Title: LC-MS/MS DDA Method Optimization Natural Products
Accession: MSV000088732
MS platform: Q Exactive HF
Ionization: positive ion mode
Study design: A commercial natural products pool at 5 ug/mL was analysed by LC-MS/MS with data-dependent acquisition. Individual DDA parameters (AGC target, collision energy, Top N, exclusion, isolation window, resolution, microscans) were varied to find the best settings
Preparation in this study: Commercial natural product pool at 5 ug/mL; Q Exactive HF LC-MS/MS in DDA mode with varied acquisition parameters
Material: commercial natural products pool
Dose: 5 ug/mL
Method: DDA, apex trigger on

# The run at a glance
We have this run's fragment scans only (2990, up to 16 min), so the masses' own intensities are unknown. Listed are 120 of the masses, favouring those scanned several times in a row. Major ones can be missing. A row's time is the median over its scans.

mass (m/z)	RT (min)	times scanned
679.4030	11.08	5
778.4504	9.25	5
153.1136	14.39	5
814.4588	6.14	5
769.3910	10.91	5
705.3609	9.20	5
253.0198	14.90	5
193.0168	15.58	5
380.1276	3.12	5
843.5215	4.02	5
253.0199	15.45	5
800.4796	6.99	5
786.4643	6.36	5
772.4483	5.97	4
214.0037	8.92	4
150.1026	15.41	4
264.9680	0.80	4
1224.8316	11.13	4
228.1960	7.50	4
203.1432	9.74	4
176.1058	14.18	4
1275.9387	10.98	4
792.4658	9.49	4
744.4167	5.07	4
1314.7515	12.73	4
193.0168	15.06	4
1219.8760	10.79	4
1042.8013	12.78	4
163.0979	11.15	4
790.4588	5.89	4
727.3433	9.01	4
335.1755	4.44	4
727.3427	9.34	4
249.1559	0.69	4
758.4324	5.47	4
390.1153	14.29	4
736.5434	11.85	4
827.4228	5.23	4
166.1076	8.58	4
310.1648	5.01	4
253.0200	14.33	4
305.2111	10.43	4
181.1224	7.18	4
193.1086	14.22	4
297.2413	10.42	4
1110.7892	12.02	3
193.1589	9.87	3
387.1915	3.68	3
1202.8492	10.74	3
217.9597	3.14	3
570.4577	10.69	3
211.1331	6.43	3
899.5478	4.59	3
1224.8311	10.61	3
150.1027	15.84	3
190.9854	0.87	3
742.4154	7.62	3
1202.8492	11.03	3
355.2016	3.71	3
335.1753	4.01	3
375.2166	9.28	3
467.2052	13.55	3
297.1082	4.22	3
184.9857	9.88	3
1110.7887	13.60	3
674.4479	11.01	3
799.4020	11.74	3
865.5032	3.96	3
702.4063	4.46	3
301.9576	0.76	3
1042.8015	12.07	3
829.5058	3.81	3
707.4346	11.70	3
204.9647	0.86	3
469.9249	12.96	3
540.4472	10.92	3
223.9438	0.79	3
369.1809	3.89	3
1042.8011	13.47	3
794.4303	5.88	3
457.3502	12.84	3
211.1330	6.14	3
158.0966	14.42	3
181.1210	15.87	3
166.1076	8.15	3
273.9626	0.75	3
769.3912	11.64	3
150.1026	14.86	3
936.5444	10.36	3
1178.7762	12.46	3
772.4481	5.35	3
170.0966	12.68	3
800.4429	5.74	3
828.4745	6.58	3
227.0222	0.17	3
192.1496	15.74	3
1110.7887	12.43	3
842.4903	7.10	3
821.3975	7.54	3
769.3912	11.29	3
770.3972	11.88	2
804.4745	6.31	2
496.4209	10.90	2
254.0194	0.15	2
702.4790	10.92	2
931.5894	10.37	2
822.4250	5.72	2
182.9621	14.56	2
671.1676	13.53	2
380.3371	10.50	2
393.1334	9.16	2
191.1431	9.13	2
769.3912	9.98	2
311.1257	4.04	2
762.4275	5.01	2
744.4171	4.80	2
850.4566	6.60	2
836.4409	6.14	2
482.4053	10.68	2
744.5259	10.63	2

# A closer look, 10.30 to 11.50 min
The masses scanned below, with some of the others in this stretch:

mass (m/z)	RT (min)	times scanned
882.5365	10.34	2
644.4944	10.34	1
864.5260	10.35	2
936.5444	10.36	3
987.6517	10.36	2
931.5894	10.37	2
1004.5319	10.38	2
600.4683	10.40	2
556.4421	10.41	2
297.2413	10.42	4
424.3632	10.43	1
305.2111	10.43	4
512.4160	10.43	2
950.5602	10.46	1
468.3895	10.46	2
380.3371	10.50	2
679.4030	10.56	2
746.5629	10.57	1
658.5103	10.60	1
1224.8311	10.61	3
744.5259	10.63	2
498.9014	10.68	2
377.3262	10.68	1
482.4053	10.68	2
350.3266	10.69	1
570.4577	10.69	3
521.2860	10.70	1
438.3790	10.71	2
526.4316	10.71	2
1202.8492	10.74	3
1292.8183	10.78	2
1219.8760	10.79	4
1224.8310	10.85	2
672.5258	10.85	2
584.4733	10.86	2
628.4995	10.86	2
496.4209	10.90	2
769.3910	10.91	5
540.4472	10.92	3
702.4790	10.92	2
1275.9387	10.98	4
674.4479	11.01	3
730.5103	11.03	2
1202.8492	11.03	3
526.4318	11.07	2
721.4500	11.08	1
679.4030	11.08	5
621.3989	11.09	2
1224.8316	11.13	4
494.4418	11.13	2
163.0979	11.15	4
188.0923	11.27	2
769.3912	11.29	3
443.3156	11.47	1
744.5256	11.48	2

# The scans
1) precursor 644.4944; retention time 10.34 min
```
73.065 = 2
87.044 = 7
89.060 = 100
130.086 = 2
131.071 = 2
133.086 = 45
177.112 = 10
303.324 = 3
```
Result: Ion C32H70NO11+, likely [M+NH4]+ of C32H66O11; structure open. (p = 0.88). Likely class: Organooxygen compounds.
Ranked candidates for C32H66O11 [M+NH4]+: CCCCCCCCCCCCOCCOCCOCCOCCOCCOCCOCCOCCOCCOCCO (0.37) | CC(C)CC(C)CC(CC(C)C)OCCOCCOCCOCCOCCOCCOCCOCCOCCOCCO (0.06) | CCCCCCCCCCC(C)OCCOCCOCCOCCOCCOCCOCCOCCOCCOCCO (in silico) (0.04) | other (0.53)
Peak assignments: 177.112 C8H17O4+ | 133.086 C6H13O3+ | 89.060 C4H9O2+ | 87.044 C4H7O2+

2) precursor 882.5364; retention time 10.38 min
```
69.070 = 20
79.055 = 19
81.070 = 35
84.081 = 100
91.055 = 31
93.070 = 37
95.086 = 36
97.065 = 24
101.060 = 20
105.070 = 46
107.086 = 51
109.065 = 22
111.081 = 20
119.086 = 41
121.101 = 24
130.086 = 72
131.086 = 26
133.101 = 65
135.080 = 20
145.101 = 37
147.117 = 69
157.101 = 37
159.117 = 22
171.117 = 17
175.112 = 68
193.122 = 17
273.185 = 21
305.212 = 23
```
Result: Best ion formula, uncertain: C50H76NO12+. (p = 0.81).
Ranked candidates: COC1CC(CC(C)C2CC(=O)C(C)=CC(C)C(O)C(OC)C(=O)C(C)CC(C)C=CC=CC=C(C)C(O)CC3CCC(C)C(O)(O3)C(=O)C(=O)N3CCCCC3C(=O)O2)CCC1O as [M+H-H2O]+ (0.18) | COC1CC(CC(C)C2CC(=O)C(C)C=C(C)C(O)C(OC)C(=O)C(C)CC(C)C=CC=CC=C(C)C=CC3CCC(C)C(O)(O3)C(=O)C(=O)N3CCCCC3C(=O)O2)CCC1O as [M+H]+ (0.05) | 41-O-demethylrapamycin, COC1CC2CCC(C)C(O)(O2)C(=O)C(=O)N2CCCCC2C(=O)OC(C(C)CC2CCC(O)C(O)C2)CC(=O)C(C)C=C(C)C(O)C(OC)C(=O)C(C)CC(C)C=CC=CC=C1C as [M+H-H2O]+ (0.03) | other (0.74)
Peak assignments: 305.212 C19H29O3+ | 273.185 C18H25O2+ | 193.122 C12H17O2+ | 175.112 C12H15O+ | 171.117 C13H15+ | 159.117 C12H15+ | 157.101 C12H13+ | 147.117 C11H15+ | 145.101 C11H13+ | 135.080 C9H11O+ | 133.101 C10H13+ | 131.086 C10H11+ | 130.086 C6H12NO2+ | 121.101 C9H13+ | 119.086 C9H11+ | 111.081 C7H11O+ | 109.065 C7H9O+ | 107.086 C8H11+ | 105.070 C8H9+ | 101.060 C5H9O2+ | 97.065 C6H9O+ | 95.086 C7H11+ | 93.070 C7H9+ | 91.055 C7H7+ | 84.081 C5H10N+ | 81.070 C6H9+ | 79.055 C6H7+ | 69.070 C5H9+

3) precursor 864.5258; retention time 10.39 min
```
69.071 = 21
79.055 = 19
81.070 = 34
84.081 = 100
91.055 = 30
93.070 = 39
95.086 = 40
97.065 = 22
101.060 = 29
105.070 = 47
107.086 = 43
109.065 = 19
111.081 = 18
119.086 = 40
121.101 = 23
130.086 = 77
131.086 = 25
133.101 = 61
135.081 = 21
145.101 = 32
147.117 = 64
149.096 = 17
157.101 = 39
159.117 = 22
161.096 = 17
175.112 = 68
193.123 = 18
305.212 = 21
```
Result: Best ion formula, uncertain: C50H74NO11+. (p = 0.69).
Ranked candidates for C50H77NO13 [M+H-2H2O]+: COC1CC(CC(C)C2CC(=O)C(C)C=C(C)C(O)C(OC)C(=O)C(C)CC(C)C=CC=CC=C(C)C(O)CC3CCC(C)C(O)(O3)C(=O)C(=O)N3CCCCC3C(=O)O2)CCC1O (0.17) | 41-O-demethylrapamycin, COC1CC2CCC(C)C(O)(O2)C(=O)C(=O)N2CCCCC2C(=O)OC(C(C)CC2CCC(O)C(O)C2)CC(=O)C(C)C=C(C)C(O)C(OC)C(=O)C(C)CC(C)C=CC=CC=C1C (0.03) | other (0.80)
Peak assignments: 305.212 C19H29O3+ | 193.123 C12H17O2+ | 175.112 C12H15O+ | 161.096 C11H13O+ | 159.117 C12H15+ | 157.101 C12H13+ | 149.096 C10H13O+ | 147.117 C11H15+ | 145.101 C11H13+ | 135.081 C9H11O+ | 133.101 C10H13+ | 131.086 C10H11+ | 130.086 C6H12NO2+ | 121.101 C9H13+ | 119.086 C9H11+ | 111.081 C7H11O+ | 109.065 C7H9O+ | 107.086 C8H11+ | 105.070 C8H9+ | 101.060 C5H9O2+ | 97.065 C6H9O+ | 95.086 C7H11+ | 93.070 C7H9+ | 91.055 C7H7+ | 84.081 C5H10N+ | 81.070 C6H9+ | 79.055 C6H7+ | 69.071 C5H9+

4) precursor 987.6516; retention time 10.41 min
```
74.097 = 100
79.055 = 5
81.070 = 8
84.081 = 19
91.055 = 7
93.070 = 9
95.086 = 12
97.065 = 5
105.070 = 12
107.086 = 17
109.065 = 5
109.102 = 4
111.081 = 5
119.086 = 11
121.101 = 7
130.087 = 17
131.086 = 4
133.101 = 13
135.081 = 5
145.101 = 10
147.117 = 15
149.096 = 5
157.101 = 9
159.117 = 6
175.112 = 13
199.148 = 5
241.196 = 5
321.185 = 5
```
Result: [M+NH4]+ of C55H87NO13; a weak lead is CCOC1CCC(CC(C)C2CC(=O)C(C)C=C(C)C(OCC)C(OC)C(=O)C(C)CC(C)C=CC=CC=C(C)C(OC)CC3CCC(C)C(O)(O3)C(=O)C(=O)N3CCCCC3C(=O)O2)CC1OC or something close to it. (p = 0.52).
Ranked candidates for C55H87NO13 [M+NH4]+: CCCCOC1CCC(CC(C)C2CC(=O)C(C)C=C(C)C(O)C(OC)C(=O)C(C)CC(C)C=CC=CC=C(C)C(OC)CC3CCC(C)C(O)(O3)C(=O)C(=O)N3CCCCC3C(=O)O2)CC1OC (0.06) | CCOC1CCC(CC(C)C2CC(=O)C(C)C=C(C)C(OCC)C(OC)C(=O)C(C)CC(C)C=CC=CC=C(C)C(OC)CC3CCC(C)C(O)(O3)C(=O)C(=O)N3CCCCC3C(=O)O2)CC1OC (0.06) | C=C1C(C)CC(C)C=CC=CC=C(C)C(OC)CC2CCC(C)C(O)(O2)C(=O)C(=O)N2CCCCC2C(=O)OC(C(C)CC2CCC(OCCOC)C(OC)C2)CC(=O)C(C)C=C(C)C(O)C1OC (0.05) | CCCOC1CCC(CC(C)C2CC(=O)C(C)C=C(C)C(OC)C(OC)C(=O)C(C)CC(C)C=CC=CC=C(C)C(OC)CC3CCC(C)C(O)(O3)C(=O)C(=O)N3CCCCC3C(=O)O2)CC1OC (0.04) | other (0.79)
Peak assignments: 321.185 C22H25O2+ | 241.196 C18H25+ | 199.148 C15H19+ | 175.112 C12H15O+ | 159.117 C12H15+ | 157.101 C12H13+ | 149.096 C10H13O+ | 147.117 C11H15+ | 145.101 C11H13+ | 135.081 C9H11O+ | 133.101 C10H13+ | 131.086 C10H11+ | 130.087 C6H12NO2+ | 121.101 C9H13+ | 119.086 C9H11+ | 111.081 C7H11O+ | 109.102 C8H13+ | 109.065 C7H9O+ | 107.086 C8H11+ | 105.070 C8H9+ | 97.065 C6H9O+ | 95.086 C7H11+ | 93.070 C7H9+ | 91.055 C7H7+ | 84.081 C5H10N+ | 81.070 C6H9+ | 79.055 C6H7+ | 74.097 C4H12N+

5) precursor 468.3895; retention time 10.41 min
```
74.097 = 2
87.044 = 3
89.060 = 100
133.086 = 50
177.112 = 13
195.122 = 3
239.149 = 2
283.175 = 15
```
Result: Ion C24H54NO7+, likely [M+NH4]+ of C24H50O7; structure open. (p = 0.84). Likely class: Organooxygen compounds.
Ranked candidates for C24H50O7 [M+NH4]+: Hexaethylene glycol monododecyl ether, CCCCCCCCCCCCOCCOCCOCCOCCOCCOCCO (0.38) | CCCCCCCCCCC(C)OCCOCCOCCOCCOCCOCCO (in silico) (0.05) | other (0.57)
Peak assignments: 283.175 C12H27O7+

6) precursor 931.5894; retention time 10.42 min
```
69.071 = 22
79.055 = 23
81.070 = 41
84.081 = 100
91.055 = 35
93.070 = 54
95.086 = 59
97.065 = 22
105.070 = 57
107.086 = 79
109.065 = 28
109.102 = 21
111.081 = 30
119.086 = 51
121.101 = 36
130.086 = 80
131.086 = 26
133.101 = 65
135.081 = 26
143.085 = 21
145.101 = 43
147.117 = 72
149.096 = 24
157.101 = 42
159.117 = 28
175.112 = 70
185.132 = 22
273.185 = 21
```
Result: [M+NH4]+ of C51H79NO13, probably Rapamycin, COC1CC2CCC(C)C(O)(O2)C(=O)C(=O)N2CCCCC2C(=O)OC(C(C)CC2CCC(O)C(OC)C2)CC(=O)C(C)C=C(C)C(O)C(OC)C(=O)C(C)CC(C)C=CC=CC=C1C. (p = 0.78). Likely class: Peptidomimetics.
Ranked candidates for C51H79NO13 [M+NH4]+: Rapamycin, COC1CC2CCC(C)C(O)(O2)C(=O)C(=O)N2CCCCC2C(=O)OC(C(C)CC2CCC(O)C(OC)C2)CC(=O)C(C)C=C(C)C(O)C(OC)C(=O)C(C)CC(C)C=CC=CC=C1C (0.78) | Seco Rapamycin, COC(CC1CCC(C)C(O)(C(=O)C(=O)N2CCCCC2C(=O)O)O1)C(C)=CC=CC=CC(C)CC(C)C(=O)C(OC)C(O)C(C)=CC(C)C(=O)C=CC(C)CC1CCC(O)C(OC)C1 (0.04) | other (0.18)
Peak assignments: 273.185 C18H25O2+ | 185.132 C14H17+ | 175.112 C12H15O+ | 159.117 C12H15+ | 157.101 C12H13+ | 149.096 C10H13O+ | 147.117 C11H15+ | 145.101 C11H13+ | 143.085 C11H11+ | 135.081 C9H11O+ | 133.101 C10H13+ | 131.086 C10H11+ | 130.086 C6H12NO2+ | 121.101 C9H13+ | 119.086 C9H11+ | 111.081 C7H11O+ | 109.102 C8H13+ | 109.065 C7H9O+ | 107.086 C8H11+ | 105.070 C8H9+ | 97.065 C6H9O+ | 95.086 C7H11+ | 93.070 C7H9+ | 91.055 C7H7+ | 84.081 C5H10N+ tetrahydropyridinium (piperidine type) | 81.070 C6H9+ | 79.055 C6H7+ | 69.071 C5H9+

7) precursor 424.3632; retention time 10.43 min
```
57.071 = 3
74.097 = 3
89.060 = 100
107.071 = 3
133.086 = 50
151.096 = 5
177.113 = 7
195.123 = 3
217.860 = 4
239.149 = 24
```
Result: [M+NH4]+ of C22H46O6; probably Laureth-5, CCCCCCCCCCCCOCCOCCOCCOCCOCCO or a near isomer. (p = 0.77). Likely class: Organooxygen compounds.
Ranked candidates for C22H46O6 [M+NH4]+: Laureth-5, CCCCCCCCCCCCOCCOCCOCCOCCOCCO (0.48) | CCCCCCCCCCC(C)OCCOCCOCCOCCOCCO (0.17) | CCCCCCCCCC(CC)OCCOCCOCCOCCOCCO (0.09) | CCCCCCCC(CCCC)OCCOCCOCCOCCOCCO (0.04) | other (0.22)
Peak assignments: 239.149 C10H23O6+ | 151.096 C6H15O4+

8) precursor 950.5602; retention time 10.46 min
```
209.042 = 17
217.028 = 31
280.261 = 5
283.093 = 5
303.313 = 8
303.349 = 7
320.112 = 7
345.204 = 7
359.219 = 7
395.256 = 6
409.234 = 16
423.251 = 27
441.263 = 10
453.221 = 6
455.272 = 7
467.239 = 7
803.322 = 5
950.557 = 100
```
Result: Ion C52H81NNaO13+, likely [M+Na]+ of C52H81NO13; structure open. (p = 1.00).
Ranked candidates for C52H81NO13 [M+Na]+: COC1CC2CCC(C)C(O)(O2)C(=O)C(=O)N2CCCCC2C(=O)OC(C(C)CC2CCC(OC)C(OC)C2)CC(=O)C(C)C=C(C)C(O)C(OC)C(=O)C(C)CC(C)C=CC=CC=C1C (0.15) | COC1CC2CCC(C)C(O)(O2)C(=O)C(=O)N2CCCCC2C(=O)OC(C(C)CC2CCC(O)C(OC)C2)CC(=O)C(C)C=C(C)C(OC)C(OC)C(=O)C(C)CC(C)C=CC=CC=C1C (0.14) | C49-methyl rapamycin, CCOC1CC2CCC(C)C(O)(O2)C(=O)C(=O)N2CCCCC2C(=O)OC(C(C)CC2CCC(O)C(OC)C2)CC(=O)C(C)C=C(C)C(O)C(OC)C(=O)C(C)CC(C)C=CC=CC=C1C (0.09) | COC1CC2CCC(C)C(O)(O2)C(=O)C(=O)N2CCCCC2C(=O)OC(C(C)CC2CCC(O)C(OC)C2)CC(=O)C(C)=CC(C)C(O)C(OC)C(=O)C(C)CCC(C)C=CC=CC=C1C (0.09) | COC1CC2CCC(C)C(O)(O2)C(=O)C(=O)N2CCCCC2C(=O)OC(C(C)CC2CCC(O)C(OC)C2)CC(=O)C(C)C=C(C)C(O)C(OC)C(=O)C(C)C(C)C(C)C=CC=CC=C1C (0.07) | other (0.46)
Peak assignments: 950.557 precursor | 453.221 C34H29O+ | 441.263 C25H38NaO5+ | 423.251 C25H36NaO4+ | 395.256 C24H36NaO3+ | 359.219 C20H32NaO4+ | 345.204 C19H30NaO4+ | 280.261 C16H35NNaO+ | 209.042 C8H10NaO5+

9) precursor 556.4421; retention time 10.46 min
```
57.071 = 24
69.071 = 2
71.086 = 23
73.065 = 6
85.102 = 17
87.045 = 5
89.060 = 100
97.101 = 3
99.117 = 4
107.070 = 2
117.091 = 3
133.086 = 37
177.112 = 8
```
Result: [M+NH4]+ of C28H58O9; probably Octaethylene glycol monododecyl ether, CCCCCCCCCCCCOCCOCCOCCOCCOCCOCCOCCOCCO or a near isomer. (p = 0.74). Likely class: Organooxygen compounds.
Peak assignments: 177.112 C8H17O4+ | 133.086 C6H13O3+ | 89.060 C4H9O2+ | 87.045 C4H7O2+ | 85.102 C6H13+ | 73.065 C4H9O+ | 71.086 C5H11+ | 57.071 C4H9+

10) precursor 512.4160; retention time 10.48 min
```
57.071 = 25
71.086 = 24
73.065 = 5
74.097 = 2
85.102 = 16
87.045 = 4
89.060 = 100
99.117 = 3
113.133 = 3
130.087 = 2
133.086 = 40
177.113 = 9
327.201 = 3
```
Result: [M+NH4]+ of C26H54O8; a weak lead is Dodecylheptaglycol, CCCCCCCCCCCCOCCOCCOCCOCCOCCOCCOCCO or something close to it. (p = 0.54). Likely class: Organooxygen compounds.
Peak assignments: 177.113 C8H17O4+ | 133.086 C6H13O3+ | 89.060 C4H9O2+ | 87.045 C4H7O2+ | 85.102 C6H13+ | 73.065 C4H9O+ | 71.086 C5H11+ | 57.071 C4H9+

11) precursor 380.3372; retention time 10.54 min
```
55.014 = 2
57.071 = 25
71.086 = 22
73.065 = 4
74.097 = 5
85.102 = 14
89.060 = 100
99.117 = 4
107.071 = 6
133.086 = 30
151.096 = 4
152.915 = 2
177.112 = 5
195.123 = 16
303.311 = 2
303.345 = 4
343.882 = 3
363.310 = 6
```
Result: [M+NH4]+ of C20H42O5; probably 3,6,9,12-Tetraoxatetracosan-1-ol, CCCCCCCCCCCCOCCOCCOCCOCCO or a near isomer. (p = 0.81). Likely class: Organooxygen compounds.
Peak assignments: 363.310 C20H43O5+ | 195.123 C8H19O5+ | 151.096 C6H15O4+ | 107.071 C4H11O3+ | 85.102 C6H13+ | 71.086 C5H11+ | 57.071 C4H9+

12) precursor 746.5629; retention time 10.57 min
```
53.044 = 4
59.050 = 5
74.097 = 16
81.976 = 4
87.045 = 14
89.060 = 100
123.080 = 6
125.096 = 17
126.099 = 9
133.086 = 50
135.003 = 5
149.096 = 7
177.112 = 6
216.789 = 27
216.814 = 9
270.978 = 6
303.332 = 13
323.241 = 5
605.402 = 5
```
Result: Ion C37H80NO13+, likely [M+NH4]+ of C37H76O13; structure open. (p = 0.82). Likely class: Organooxygen compounds.
Ranked candidates for C37H76O13 [M+NH4]+: CCCCCCCCCCCCCOCCOCCOCCOCCOCCOCCOCCOCCOCCOCCOCCOCCO (0.46) | CC(C)CCCCCCCCCCOCCOCCOCCOCCOCCOCCOCCOCCOCCOCCOCCOCCO (0.04) | other (0.50)
Peak assignments: 177.112 C8H17O4+ | 149.096 C10H13O+ | 133.086 C6H13O3+ | 125.096 C8H13O+ | 123.080 C8H11O+ | 89.060 C4H9O2+ | 87.045 C4H7O2+ | 59.050 C3H7O+

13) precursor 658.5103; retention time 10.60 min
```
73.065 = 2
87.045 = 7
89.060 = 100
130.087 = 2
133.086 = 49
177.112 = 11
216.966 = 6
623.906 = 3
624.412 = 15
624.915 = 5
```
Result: Ion C33H72NO11+, likely [M+NH4]+ of C33H68O11; structure open. (p = 0.76). Likely class: Organooxygen compounds.
Ranked candidates for C33H68O11 [M+NH4]+: C13-Alcohol-10-ethoxylate, CCCCCCCCCCCCCOCCOCCOCCOCCOCCOCCOCCOCCOCCOCCO (0.23) | CCCCCCCCCCCC(C)OCCOCCOCCOCCOCCOCCOCCOCCOCCOCCO (0.20) | CC(C)CCCCCCCCCCOCCOCCOCCOCCOCCOCCOCCOCCOCCOCCO (0.05) | other (0.52)
Peak assignments: 177.112 C8H17O4+ | 133.086 C6H13O3+ | 89.060 C4H9O2+ | 87.045 C4H7O2+

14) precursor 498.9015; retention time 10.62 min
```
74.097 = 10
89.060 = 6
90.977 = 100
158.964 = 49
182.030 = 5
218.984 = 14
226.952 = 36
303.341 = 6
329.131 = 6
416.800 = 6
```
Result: Reads as salt cluster ion. (p = 0.96)

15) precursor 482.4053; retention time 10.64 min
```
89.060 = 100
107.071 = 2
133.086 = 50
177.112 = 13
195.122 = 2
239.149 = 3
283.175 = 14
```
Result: Ion C25H56NO7+, likely [M+NH4]+ of C25H52O7; structure open. (p = 0.89). Likely class: Organooxygen compounds.
Ranked candidates for C25H52O7 [M+NH4]+: CCCCCCCCCCCCCOCCOCCOCCOCCOCCOCCO (0.27) | CCCCCCCCCCCC(C)OCCOCCOCCOCCOCCOCCO (in silico) (0.08) | other (0.65)
Peak assignments: 283.175 C12H27O7+

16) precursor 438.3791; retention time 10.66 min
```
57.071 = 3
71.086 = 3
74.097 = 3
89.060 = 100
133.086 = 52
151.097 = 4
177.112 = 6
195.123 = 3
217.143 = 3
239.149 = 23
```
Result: Ion C23H52NO6+, likely [M+NH4]+ of C23H48O6; structure open. (p = 0.89). Likely class: Organooxygen compounds.
Ranked candidates for C23H48O6 [M+NH4]+: 2-[2-[2-[2-(2-tridecoxyethoxy)ethoxy]ethoxy]ethoxy]ethanol, CCCCCCCCCCCCCOCCOCCOCCOCCOCCO (0.20) | CCCCCCCCCCCC(C)OCCOCCOCCOCCOCCO (in silico) (0.11) | other (0.69)
Peak assignments: 239.149 C10H23O6+ | 151.097 C6H15O4+

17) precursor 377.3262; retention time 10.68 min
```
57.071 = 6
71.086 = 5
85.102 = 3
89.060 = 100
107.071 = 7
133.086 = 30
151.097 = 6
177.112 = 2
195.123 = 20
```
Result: [M+H]+ of C21H44O5; a weak lead is 2-[2-[2-(2-tridecoxyethoxy)ethoxy]ethoxy]ethanol, CCCCCCCCCCCCCOCCOCCOCCOCCO or something close to it. (p = 0.58). Likely class: Organooxygen compounds.
Peak assignments: 195.123 C8H19O5+ | 151.097 C6H15O4+ | 107.071 C4H11O3+ | 71.086 C5H11+ | 57.071 C4H9+

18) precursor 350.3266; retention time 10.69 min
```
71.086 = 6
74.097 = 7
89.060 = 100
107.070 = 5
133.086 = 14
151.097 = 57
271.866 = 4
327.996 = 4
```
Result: [M+NH4]+ of C19H40O4; a weak lead is 2-[2-(2-tridecoxyethoxy)ethoxy]ethanol, CCCCCCCCCCCCCOCCOCCOCCO or something close to it. (p = 0.66). Likely class: Organooxygen compounds.
Peak assignments: 151.097 C6H15O4+ | 107.070 C4H11O3+ | 71.086 C5H11+

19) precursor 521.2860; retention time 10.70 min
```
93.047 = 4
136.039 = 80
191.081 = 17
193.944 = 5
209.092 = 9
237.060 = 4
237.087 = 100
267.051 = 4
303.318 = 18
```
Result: [M+H]+ of C27H40N2O8; a weak lead is CCCCCCC1C(=O)OC(C)C(NC(=O)c2cccc(N)c2O)C(=O)OC(C)C1OC(=O)CC(C)C or something close to it. (p = 0.52). Likely class: Carboxylic acids and derivatives.
Ranked candidates for C27H40N2O8 [M+H]+: CCCCCCC1C(=O)OC(C)C(NC(=O)c2cccc(N)c2O)C(=O)OC(C)C1OC(=O)CC(C)C (0.17) | Deformylated antimycin A1a, CCCCCCC1C(=O)OC(C)C(NC(=O)c2cccc(N)c2O)C(=O)OC(C)C1OC(=O)C(C)CC (0.05) | other (0.78)
Peak assignments: 267.051 C12H11O7+ | 237.087 C11H13N2O4+ | 237.060 C8H13O8+ | 209.092 C10H13N2O3+ | 191.081 C10H11N2O2+ | 136.039 C7H6NO2+

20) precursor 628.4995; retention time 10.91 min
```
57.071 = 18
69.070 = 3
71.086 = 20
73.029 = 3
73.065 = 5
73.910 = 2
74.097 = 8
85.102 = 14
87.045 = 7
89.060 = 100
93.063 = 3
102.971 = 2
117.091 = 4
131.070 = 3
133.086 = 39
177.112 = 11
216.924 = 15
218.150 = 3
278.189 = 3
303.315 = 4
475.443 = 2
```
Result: Ion C32H70NO10+, likely [M+NH4]+ of C32H66O10; structure open. (p = 0.95). Likely class: Organooxygen compounds.
Ranked candidates for C32H66O10 [M+NH4]+: CCCCCCCCCCCCCCOCCOCCOCCOCCOCCOCCOCCOCCOCCO (0.50) | other (0.50)
Peak assignments: 177.112 C8H17O4+ | 133.086 C6H13O3+ | 117.091 C6H13O2+ | 89.060 C4H9O2+ | 87.045 C4H7O2+ | 85.102 C6H13+ | 73.065 C4H9O+ | 71.086 C5H11+ | 57.071 C4H9+

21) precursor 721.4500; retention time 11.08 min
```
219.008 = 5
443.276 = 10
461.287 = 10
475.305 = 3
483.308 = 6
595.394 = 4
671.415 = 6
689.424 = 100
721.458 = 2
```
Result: Ion C38H66NaO11+, likely [M+Na]+ of C38H66O11; structure open. (p = 0.91).
Peak assignments: 721.458 precursor | 689.424 C37H62NaO10+ | 483.308 C28H44NaO5+ | 461.287 C25H42NaO6+ | 443.276 C25H40NaO5+

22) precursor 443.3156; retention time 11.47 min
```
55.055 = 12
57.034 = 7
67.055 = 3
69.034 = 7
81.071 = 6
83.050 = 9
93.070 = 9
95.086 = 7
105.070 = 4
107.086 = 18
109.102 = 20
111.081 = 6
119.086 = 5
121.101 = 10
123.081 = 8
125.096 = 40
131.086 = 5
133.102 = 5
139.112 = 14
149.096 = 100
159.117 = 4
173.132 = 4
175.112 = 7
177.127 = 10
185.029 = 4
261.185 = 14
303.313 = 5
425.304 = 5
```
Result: Composition C28H43O4+; not identified further. (p = 0.92).
Peak assignments: 261.185 C17H25O2+ | 177.127 C12H17O+ | 175.112 C12H15O+ | 159.117 C12H15+ | 149.096 C10H13O+ | 139.112 C9H15O+ | 133.102 C10H13+ | 131.086 C10H11+ | 125.096 C8H13O+ | 123.081 C8H11O+ | 121.101 C9H13+ | 119.086 C9H11+ | 111.081 C7H11O+ | 109.102 C8H13+ | 107.086 C8H11+ | 105.070 C8H9+ | 95.086 C7H11+ | 93.070 C7H9+ | 83.050 C5H7O+ | 81.071 C6H9+ | 69.034 C4H5O+ | 57.034 C3H5O+ | 55.055 C4H7+

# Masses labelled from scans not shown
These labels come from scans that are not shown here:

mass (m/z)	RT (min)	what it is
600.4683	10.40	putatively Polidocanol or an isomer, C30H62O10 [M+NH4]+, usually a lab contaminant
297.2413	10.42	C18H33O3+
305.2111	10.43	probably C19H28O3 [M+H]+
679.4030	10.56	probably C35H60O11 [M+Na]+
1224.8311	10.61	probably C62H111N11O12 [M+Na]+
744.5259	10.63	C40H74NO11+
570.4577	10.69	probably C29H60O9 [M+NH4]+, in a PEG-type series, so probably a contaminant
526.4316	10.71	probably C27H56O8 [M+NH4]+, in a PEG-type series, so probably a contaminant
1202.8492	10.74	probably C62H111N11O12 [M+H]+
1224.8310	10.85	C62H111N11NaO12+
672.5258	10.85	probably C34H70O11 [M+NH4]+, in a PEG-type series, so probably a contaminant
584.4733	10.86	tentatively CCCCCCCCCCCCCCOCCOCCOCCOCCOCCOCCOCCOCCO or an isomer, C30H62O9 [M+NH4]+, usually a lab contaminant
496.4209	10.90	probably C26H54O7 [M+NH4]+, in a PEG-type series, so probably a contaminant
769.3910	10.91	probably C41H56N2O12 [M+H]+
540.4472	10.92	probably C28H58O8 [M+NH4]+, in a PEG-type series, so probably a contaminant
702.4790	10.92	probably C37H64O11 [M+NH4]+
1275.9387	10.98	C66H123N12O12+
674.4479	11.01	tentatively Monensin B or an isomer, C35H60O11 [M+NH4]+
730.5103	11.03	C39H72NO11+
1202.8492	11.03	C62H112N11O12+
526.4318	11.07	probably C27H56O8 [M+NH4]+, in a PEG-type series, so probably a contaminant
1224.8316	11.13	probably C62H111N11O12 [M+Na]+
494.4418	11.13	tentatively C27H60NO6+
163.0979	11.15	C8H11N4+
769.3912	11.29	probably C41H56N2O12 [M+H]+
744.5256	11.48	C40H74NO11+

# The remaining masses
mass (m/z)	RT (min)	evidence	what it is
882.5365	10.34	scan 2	tentatively C50H76NO12+
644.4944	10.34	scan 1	probably C32H66O11 [M+NH4]+, in a PEG-type series, so probably a contaminant
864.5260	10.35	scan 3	tentatively C50H74NO11+
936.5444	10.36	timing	probably [M+Na]+ of the molecule that gives 931.5894 (likely Rapamycin)
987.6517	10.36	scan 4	tentatively CCOC1CCC(CC(C)C2CC(=O)C(C)C=C(C)C(OCC)C(OC)C(=O)C(C)CC(C)C=CC=CC=C(C)C(OC)CC3CCC(C)C(O)(O3)C(=O)C(=O)N3CCCCC3C(=O)O2)CC1OC or an isomer, C55H87NO13 [M+NH4]+
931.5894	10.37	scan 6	likely Rapamycin, C51H79NO13 [M+NH4]+
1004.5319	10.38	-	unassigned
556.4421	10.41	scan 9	likely Octaethylene glycol monododecyl ether or an isomer, C28H58O9 [M+NH4]+, usually a lab contaminant
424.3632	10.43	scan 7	likely Laureth-5 or an isomer, C22H46O6 [M+NH4]+, usually a lab contaminant
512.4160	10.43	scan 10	tentatively Dodecylheptaglycol or an isomer, C26H54O8 [M+NH4]+, usually a lab contaminant
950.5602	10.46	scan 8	probably C52H81NO13 [M+Na]+
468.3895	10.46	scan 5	probably C24H50O7 [M+NH4]+, in a PEG-type series, so probably a contaminant
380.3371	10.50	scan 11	likely 3,6,9,12-Tetraoxatetracosan-1-ol or an isomer, C20H42O5 [M+NH4]+, usually a lab contaminant
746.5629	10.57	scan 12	probably C37H76O13 [M+NH4]+
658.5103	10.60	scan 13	probably C33H68O11 [M+NH4]+
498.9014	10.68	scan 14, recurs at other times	probably a salt cluster ion (perhaps background, or a peak's tail)
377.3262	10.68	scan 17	tentatively 2-[2-[2-(2-tridecoxyethoxy)ethoxy]ethoxy]ethanol or an isomer, C21H44O5 [M+H]+, usually a lab contaminant
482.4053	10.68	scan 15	probably C25H52O7 [M+NH4]+, in a PEG-type series, so probably a contaminant
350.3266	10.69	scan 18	tentatively 2-[2-(2-tridecoxyethoxy)ethoxy]ethanol or an isomer, C19H40O4 [M+NH4]+, usually a lab contaminant
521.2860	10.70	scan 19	tentatively CCCCCCC1C(=O)OC(C)C(NC(=O)c2cccc(N)c2O)C(=O)OC(C)C1OC(=O)CC(C)C or an isomer, C27H40N2O8 [M+H]+
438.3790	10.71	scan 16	probably C23H48O6 [M+NH4]+, in a PEG-type series, so probably a contaminant
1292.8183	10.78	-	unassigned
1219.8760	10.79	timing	probably [M+NH4]+ of the molecule that gives 1202.8492 (C62H111N11O12)
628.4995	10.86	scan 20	probably C32H66O10 [M+NH4]+, in a PEG-type series, so probably a contaminant
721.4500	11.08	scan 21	probably C38H66O11 [M+Na]+
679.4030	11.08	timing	probably [M+Na]+ of the molecule that gives 674.4479 (tentatively Monensin B or an isomer)
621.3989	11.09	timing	probably [M+H-2H2O]+ of the molecule that gives 674.4479 (tentatively Monensin B or an isomer)
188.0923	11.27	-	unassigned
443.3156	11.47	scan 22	C28H43O4+

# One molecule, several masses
- At 10.37 min, 2 masses probably come from one molecule, likely Rapamycin (C51H79NO13): 931.5894 [M+NH4]+ and 936.5444 [M+Na]+.
- At 10.74 min, 2 masses probably come from one molecule, C62H111N11O12: 1202.8492 [M+H]+ and 1219.8760 [M+NH4]+.
- At 11.01 min, 3 masses probably come from one molecule, tentatively Monensin B or an isomer (C35H60O11): 674.4479 [M+NH4]+, 679.4030 [M+Na]+ and 621.3989 [M+H-2H2O]+.